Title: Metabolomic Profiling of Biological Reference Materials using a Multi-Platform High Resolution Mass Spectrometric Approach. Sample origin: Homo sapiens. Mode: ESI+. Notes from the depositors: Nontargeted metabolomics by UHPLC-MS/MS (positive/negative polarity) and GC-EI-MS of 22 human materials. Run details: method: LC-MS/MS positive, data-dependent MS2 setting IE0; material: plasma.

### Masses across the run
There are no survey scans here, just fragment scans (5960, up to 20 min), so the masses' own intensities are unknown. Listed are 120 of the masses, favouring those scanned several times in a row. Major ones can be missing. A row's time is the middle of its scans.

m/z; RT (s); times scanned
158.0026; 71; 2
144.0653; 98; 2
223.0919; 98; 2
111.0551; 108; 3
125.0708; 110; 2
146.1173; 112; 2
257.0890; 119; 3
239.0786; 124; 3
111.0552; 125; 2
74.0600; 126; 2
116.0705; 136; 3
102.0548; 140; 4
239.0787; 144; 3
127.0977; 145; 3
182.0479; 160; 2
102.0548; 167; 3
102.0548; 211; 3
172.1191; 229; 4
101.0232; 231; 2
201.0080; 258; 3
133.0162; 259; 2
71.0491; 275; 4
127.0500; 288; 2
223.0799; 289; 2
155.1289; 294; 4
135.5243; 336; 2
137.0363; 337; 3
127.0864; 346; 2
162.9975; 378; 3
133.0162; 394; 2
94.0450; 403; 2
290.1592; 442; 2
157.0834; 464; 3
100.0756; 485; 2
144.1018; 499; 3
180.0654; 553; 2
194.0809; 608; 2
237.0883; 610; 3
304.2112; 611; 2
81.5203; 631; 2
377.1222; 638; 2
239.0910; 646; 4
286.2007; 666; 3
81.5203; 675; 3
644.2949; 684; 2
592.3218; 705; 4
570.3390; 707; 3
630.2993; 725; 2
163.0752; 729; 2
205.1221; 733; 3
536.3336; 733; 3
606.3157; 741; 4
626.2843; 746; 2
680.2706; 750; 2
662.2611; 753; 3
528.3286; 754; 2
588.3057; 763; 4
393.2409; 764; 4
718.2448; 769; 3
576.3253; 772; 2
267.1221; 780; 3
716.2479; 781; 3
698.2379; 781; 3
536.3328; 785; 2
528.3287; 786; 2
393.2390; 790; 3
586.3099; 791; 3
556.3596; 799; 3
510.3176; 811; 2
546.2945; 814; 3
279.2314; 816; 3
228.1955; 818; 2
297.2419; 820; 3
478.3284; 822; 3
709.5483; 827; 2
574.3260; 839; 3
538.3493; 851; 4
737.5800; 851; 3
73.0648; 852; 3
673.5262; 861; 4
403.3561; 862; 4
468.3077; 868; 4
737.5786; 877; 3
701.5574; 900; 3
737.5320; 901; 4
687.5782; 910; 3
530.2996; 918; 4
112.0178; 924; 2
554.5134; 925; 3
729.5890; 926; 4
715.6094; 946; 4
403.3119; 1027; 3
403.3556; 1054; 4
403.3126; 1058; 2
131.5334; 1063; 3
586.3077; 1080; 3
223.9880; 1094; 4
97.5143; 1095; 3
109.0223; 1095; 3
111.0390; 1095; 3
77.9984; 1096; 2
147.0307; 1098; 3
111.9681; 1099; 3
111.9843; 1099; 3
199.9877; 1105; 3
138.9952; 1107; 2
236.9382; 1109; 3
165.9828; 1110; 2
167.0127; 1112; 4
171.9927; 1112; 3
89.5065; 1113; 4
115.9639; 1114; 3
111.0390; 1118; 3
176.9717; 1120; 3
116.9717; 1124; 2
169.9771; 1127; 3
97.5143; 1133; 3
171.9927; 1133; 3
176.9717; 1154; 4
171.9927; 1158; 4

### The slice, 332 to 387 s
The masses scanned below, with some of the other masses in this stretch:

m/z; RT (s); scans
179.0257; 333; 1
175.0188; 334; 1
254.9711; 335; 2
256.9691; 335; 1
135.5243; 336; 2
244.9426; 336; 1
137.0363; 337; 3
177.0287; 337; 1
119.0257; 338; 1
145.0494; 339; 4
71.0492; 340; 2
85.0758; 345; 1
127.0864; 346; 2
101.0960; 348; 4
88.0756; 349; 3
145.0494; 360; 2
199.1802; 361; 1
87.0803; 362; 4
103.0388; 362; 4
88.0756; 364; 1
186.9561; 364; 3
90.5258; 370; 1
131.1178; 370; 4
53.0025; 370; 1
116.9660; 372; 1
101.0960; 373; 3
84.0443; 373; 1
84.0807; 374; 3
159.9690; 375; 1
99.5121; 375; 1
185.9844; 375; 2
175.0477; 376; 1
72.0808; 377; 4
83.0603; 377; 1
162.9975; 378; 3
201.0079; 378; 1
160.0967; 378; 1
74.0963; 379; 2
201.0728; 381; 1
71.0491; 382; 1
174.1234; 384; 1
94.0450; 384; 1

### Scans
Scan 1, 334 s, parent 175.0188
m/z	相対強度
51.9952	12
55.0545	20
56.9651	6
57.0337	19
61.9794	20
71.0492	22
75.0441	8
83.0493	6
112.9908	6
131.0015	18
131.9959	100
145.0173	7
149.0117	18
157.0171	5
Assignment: Low-mass fragments fit 83.0493 C5H7O+, 75.0441 C3H7O2+, 71.0492 C4H7O+, 57.0337 C3H5O+, 55.0545 C4H7+. Formula: undetermined. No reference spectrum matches.

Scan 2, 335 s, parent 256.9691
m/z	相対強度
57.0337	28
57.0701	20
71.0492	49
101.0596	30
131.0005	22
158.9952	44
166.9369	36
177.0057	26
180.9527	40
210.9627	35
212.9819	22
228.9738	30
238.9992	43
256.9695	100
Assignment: Precursor loses CO to 228.9738, CH2O2 to 210.9627. Formula: undetermined. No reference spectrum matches.

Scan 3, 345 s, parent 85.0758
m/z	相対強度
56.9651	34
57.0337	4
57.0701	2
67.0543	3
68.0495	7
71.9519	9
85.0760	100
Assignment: Tentative composition C4H9N2+.

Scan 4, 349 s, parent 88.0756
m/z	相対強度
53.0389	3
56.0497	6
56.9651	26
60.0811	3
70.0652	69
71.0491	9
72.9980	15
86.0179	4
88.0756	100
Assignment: The ion is C4H10NO+. Possibly formed in the source. Confidence 1.00.
Assigned peaks: 88.0756: C4H10NO+ (precursor); 71.0491: C4H7O+; 70.0652: C4H8N+; 60.0811: C3H10N+; 56.0497: C3H6N+; 53.0389: C4H5+

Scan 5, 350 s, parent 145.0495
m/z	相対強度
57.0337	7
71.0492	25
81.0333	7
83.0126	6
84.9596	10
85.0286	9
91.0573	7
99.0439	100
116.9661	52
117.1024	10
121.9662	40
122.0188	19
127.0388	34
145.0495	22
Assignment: The ion is C6H9O4+. Confidence 1.00.
Assigned peaks: 145.0495: C6H9O4+ (precursor); 127.0388: C6H7O3+; 99.0439: C5H7O2+; 85.0286: C4H5O2+; 83.0126: C4H3O2+; 81.0333: C5H5O+; 71.0492: C4H7O+; 57.0337: C3H5O+

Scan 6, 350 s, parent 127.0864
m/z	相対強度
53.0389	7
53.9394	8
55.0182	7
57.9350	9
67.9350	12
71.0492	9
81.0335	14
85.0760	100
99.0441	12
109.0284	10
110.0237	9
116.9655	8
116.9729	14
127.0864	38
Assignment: The ion is C6H11N2O+. Confidence 0.98.
Assigned peaks: 127.0864: C6H11N2O+ (precursor); 85.0760: C4H9N2+; 81.0335: C5H5O+; 71.0492: C4H7O+; 55.0182: C3H3O+; 53.0389: C4H5+

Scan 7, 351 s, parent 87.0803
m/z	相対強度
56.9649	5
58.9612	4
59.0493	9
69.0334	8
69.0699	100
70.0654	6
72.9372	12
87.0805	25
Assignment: Likely formula C5H10O ([M+H]+, ion C5H11O+). Confidence 0.98.
Possible structures for C5H10O [M+H]+ (probability): Cyclopentanol, OC1CCCC1: 19%; 2-methyl-3-buten-2-ol, C=CC(C)(C)O: 5%; not listed: 76%
Assigned peaks: 87.0805: C5H11O+ (precursor); 69.0699: C5H9+; 59.0493: C3H7O+

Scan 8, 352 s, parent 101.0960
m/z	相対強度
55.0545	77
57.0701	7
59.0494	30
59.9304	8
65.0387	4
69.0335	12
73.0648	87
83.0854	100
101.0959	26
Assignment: Likely formula C6H12O ([M+H]+, ion C6H13O+). Confidence 0.79.
Assigned peaks: 101.0959: C6H13O+ (precursor); 83.0854: C6H11+; 73.0648: C4H9O+; 59.0494: C3H7O+; 57.0701: C4H9+; 55.0545: C4H7+

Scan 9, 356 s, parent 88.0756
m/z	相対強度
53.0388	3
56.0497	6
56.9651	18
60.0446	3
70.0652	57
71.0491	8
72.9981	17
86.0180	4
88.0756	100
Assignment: The ion is C4H10NO+. Possibly formed in the source. Confidence 1.00.
Assigned peaks: 88.0756: C4H10NO+ (precursor); 71.0491: C4H7O+; 70.0652: C4H8N+; 60.0446: C2H6NO+; 56.0497: C3H6N+; 53.0388: C4H5+

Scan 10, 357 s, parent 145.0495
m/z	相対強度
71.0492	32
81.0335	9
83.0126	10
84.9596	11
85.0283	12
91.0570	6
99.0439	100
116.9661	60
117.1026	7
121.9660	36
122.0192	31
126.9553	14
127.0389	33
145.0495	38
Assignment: The ion is C6H9O4+. Confidence 1.00.
Assigned peaks: 145.0495: C6H9O4+ (precursor); 127.0389: C6H7O3+; 99.0439: C5H7O2+; 85.0283: C4H5O2+; 83.0126: C4H3O2+; 81.0335: C5H5O+; 71.0492: C4H7O+

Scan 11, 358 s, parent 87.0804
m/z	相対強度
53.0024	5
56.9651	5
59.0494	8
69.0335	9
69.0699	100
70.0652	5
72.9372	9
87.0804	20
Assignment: Likely formula C5H10O ([M+H]+, ion C5H11O+). Confidence 0.99.
Possible structures for C5H10O [M+H]+ (probability): Cyclopentanol, OC1CCCC1: 19%; 2-methyl-3-buten-2-ol, C=CC(C)(C)O: 5%; not listed: 76%
Assigned peaks: 87.0804: C5H11O+ (precursor); 69.0699: C5H9+; 59.0494: C3H7O+

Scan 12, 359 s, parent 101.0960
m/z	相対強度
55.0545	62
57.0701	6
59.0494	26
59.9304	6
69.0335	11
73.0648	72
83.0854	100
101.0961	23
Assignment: Likely formula C6H12O ([M+H]+, ion C6H13O+). Confidence 0.79.
Assigned peaks: 101.0961: C6H13O+ (precursor); 83.0854: C6H11+; 73.0648: C4H9O+; 59.0494: C3H7O+; 57.0701: C4H9+; 55.0545: C4H7+

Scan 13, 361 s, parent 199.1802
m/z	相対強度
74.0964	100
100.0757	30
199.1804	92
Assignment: Likely formula C11H22N2O ([M+H]+, ion C11H23N2O+). Confidence 0.95. Class: Organic carbonic acids and derivatives.
Possible structures for C11H22N2O [M+H]+ (probability): 3-cyclohexyl-1,1-diethylurea, CCN(CC)C(=O)NC1CCCCC1: 20%; not listed: 80%
Assigned peaks: 199.1804: C11H23N2O+ (precursor); 100.0757: C5H10NO+; 74.0964: C4H12N+

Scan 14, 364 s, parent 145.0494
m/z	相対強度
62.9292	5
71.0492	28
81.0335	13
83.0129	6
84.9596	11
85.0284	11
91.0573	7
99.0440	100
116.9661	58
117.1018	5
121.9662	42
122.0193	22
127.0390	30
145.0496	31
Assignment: The ion is C6H9O4+. Possibly formed in the source. Confidence 1.00.
Assigned peaks: 145.0496: C6H9O4+ (precursor); 127.0390: C6H7O3+; 99.0440: C5H7O2+; 85.0284: C4H5O2+; 83.0129: C4H3O2+; 81.0335: C5H5O+; 71.0492: C4H7O+

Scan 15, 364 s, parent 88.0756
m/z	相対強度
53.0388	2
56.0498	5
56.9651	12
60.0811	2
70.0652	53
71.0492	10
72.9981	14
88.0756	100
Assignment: The ion is C4H10NO+. Possibly formed in the source. Confidence 1.00.
Assigned peaks: 88.0756: C4H10NO+ (precursor); 71.0492: C4H7O+; 70.0652: C4H8N+; 60.0811: C3H10N+; 56.0498: C3H6N+; 53.0388: C4H5+

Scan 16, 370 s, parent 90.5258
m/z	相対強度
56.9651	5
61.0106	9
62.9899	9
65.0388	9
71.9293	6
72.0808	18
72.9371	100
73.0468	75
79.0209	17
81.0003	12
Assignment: Formula: undetermined. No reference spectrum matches.

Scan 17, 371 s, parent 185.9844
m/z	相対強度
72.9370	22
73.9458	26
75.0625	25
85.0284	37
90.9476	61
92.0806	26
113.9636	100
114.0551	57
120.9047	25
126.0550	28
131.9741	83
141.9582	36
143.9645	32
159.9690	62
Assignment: Probably not a sample metabolite as such: iron adduct ion, FeC5H8NO3+. Confidence 0.62.

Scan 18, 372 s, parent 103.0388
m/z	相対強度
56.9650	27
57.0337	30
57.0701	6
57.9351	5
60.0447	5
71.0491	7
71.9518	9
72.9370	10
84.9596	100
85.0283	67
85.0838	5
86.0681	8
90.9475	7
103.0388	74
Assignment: Likely formula C4H6O3 ([M+H]+, ion C4H7O3+).

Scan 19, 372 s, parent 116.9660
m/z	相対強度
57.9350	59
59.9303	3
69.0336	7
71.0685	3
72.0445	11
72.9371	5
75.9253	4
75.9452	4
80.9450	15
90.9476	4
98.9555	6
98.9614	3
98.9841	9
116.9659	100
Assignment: Likely inorganic or metal-containing ion. Confidence 0.80.

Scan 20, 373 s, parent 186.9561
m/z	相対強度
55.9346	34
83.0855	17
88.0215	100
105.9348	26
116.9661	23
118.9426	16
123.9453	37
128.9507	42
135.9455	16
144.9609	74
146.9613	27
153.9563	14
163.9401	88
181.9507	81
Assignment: Likely inorganic or metal-containing ion. Confidence 0.80.

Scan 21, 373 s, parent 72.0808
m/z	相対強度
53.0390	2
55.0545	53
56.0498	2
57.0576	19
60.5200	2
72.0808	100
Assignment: Likely formula C4H9N ([M+H]+, ion C4H10N+). Confidence 0.92.
Possible structures (probability): Pyrrolidine, C1CCNC1 as [M+H]+: 19%; 1-amino-2-methylpropan-2-ol, CC(C)(O)CN as [M+H-H2O]+: 5%; not listed: 76%
Assigned peaks: 72.0808: C4H10N+ (precursor); 56.0498: C3H6N+; 55.0545: C4H7+

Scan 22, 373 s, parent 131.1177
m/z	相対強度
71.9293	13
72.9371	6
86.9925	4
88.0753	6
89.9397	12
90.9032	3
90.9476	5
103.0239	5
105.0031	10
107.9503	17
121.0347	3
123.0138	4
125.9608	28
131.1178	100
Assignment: Tentative composition C6H15N2O+.

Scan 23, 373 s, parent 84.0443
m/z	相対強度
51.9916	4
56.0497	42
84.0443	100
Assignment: Likely formula C4H5NO ([M+H]+, ion C4H6NO+). A better scan would help confirm this. Confidence 0.83.
Assigned peaks: 84.0443: C4H6NO+ (precursor); 56.0497: C3H6N+

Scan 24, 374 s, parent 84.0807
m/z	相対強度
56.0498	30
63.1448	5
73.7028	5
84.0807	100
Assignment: Likely formula C5H9N ([M+H]+, ion C5H10N+). A better scan would help confirm this. Confidence 0.90.
Possible structures for C5H9N [M+H]+ (probability): Pentanenitrile, CCCCC#N: 31%; 2-Methylbutyronitrile, CCC(C)C#N: 6%; 1-methyl-1-azaspiro[2.2]pentane, CN1CC12CC2: 4%; not listed: 59%
Assigned peaks: 84.0807: C5H10N+ (precursor); 56.0498: C3H6N+

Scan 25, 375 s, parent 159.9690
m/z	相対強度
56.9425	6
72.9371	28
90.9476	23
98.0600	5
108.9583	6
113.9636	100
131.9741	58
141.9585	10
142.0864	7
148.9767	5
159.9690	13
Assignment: Likely inorganic or metal-containing ion. Confidence 0.80.

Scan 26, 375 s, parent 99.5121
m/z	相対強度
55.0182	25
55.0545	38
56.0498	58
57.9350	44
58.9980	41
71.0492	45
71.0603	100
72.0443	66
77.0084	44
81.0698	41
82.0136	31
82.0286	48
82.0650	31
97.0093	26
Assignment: Formula: undetermined. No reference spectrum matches.

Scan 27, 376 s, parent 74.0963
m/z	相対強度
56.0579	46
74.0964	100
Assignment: The ion is C4H12N+.

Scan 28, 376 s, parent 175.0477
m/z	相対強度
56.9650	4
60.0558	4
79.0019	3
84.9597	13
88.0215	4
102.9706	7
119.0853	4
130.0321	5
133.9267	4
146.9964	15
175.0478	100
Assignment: Tentative composition C7H8N2NaO2+. Another ion of the same compound would help confirm this.

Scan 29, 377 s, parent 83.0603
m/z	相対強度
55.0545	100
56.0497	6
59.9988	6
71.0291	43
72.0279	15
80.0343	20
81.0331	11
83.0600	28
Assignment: Likely formula C4H6N2 ([M+H]+, ion C4H7N2+).

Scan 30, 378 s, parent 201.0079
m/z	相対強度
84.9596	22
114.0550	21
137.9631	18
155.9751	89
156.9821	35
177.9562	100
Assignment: Likely inorganic or metal-containing ion. Confidence 0.80.

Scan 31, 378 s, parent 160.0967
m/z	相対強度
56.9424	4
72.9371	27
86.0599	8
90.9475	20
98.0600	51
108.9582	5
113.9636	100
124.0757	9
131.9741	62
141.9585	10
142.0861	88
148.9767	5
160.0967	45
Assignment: The ion is C7H14NO3+. A better scan would help confirm this. Much of the strong signal is not assigned to this ion.

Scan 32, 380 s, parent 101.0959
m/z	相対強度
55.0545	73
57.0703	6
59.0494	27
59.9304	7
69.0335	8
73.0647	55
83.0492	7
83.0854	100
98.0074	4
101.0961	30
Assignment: Likely formula C6H12O ([M+H]+, ion C6H13O+). Confidence 0.79.
Assigned peaks: 101.0961: C6H13O+ (precursor); 83.0854: C6H11+; 73.0647: C4H9O+; 59.0494: C3H7O+; 57.0703: C4H9+; 55.0545: C4H7+

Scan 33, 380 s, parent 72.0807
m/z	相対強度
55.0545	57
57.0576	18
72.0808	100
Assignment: The ion is C4H10N+. Confidence 1.00.
Assigned peaks: 72.0808: C4H10N+ (precursor); 55.0545: C4H7+

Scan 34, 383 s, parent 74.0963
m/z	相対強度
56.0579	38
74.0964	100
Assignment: The ion is C4H12N+.

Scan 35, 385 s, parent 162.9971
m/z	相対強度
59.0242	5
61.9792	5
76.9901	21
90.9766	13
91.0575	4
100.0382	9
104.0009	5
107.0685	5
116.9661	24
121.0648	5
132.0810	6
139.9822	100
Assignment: Likely inorganic or metal-containing ion. A better scan would help confirm this. Confidence 0.73.

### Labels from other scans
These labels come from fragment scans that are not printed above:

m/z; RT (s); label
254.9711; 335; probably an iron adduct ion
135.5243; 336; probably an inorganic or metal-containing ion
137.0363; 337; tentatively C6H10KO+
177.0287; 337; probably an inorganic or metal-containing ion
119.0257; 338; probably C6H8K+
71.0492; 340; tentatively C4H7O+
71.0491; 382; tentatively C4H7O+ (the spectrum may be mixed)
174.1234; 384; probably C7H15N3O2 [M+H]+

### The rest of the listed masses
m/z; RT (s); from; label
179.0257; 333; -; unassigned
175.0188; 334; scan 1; unassigned
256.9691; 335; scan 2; unassigned
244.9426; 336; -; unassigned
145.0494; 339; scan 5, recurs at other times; C6H9O4+ (perhaps background, or a peak's tail)
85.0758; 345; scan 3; tentatively C4H9N2+
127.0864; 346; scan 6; C6H11N2O+
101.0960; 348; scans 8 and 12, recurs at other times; probably C6H12O [M+H]+ (perhaps background, or a peak's tail)
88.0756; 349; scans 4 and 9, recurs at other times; C4H10NO+ (perhaps background, or a peak's tail)
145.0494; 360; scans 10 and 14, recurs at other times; C6H9O4+ (perhaps background, or a peak's tail)
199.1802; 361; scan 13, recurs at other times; probably C11H22N2O [M+H]+ (perhaps background, or a peak's tail)
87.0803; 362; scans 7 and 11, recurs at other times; probably C5H10O [M+H]+ (perhaps background, or a peak's tail)
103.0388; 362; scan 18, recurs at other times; probably C4H6O3 [M+H]+ (perhaps background, or a peak's tail)
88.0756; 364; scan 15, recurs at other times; C4H10NO+ (perhaps background, or a peak's tail)
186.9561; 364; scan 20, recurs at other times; probably an inorganic or metal-containing ion (perhaps background, or a peak's tail)
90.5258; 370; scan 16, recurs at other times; unassigned (perhaps background, or a peak's tail)
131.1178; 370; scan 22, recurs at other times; tentatively C6H15N2O+ (perhaps background, or a peak's tail)
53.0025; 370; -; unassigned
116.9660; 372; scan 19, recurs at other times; probably an inorganic or metal-containing ion (perhaps background, or a peak's tail)
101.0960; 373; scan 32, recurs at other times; probably C6H12O [M+H]+ (perhaps background, or a peak's tail)
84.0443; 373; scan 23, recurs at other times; probably C4H5NO [M+H]+ (perhaps background, or a peak's tail)
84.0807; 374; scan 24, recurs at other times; probably C5H9N [M+H]+ (perhaps background, or a peak's tail)
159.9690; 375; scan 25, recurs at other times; probably an inorganic or metal-containing ion (perhaps background, or a peak's tail)
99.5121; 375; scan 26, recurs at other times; unassigned (perhaps background, or a peak's tail)
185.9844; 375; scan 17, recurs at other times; probably an iron adduct ion (perhaps background, or a peak's tail)
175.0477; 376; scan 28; tentatively C7H8N2NaO2+
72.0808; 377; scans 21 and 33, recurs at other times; probably C4H9N [M+H]+ (perhaps background, or a peak's tail)
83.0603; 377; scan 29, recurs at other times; probably C4H6N2 [M+H]+ (perhaps background, or a peak's tail)
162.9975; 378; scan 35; probably an inorganic or metal-containing ion
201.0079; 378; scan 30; probably an inorganic or metal-containing ion
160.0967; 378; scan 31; probably C7H14NO3+ (the spectrum may be mixed)
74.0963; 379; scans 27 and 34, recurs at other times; probably C4H12N+ (perhaps background, or a peak's tail)
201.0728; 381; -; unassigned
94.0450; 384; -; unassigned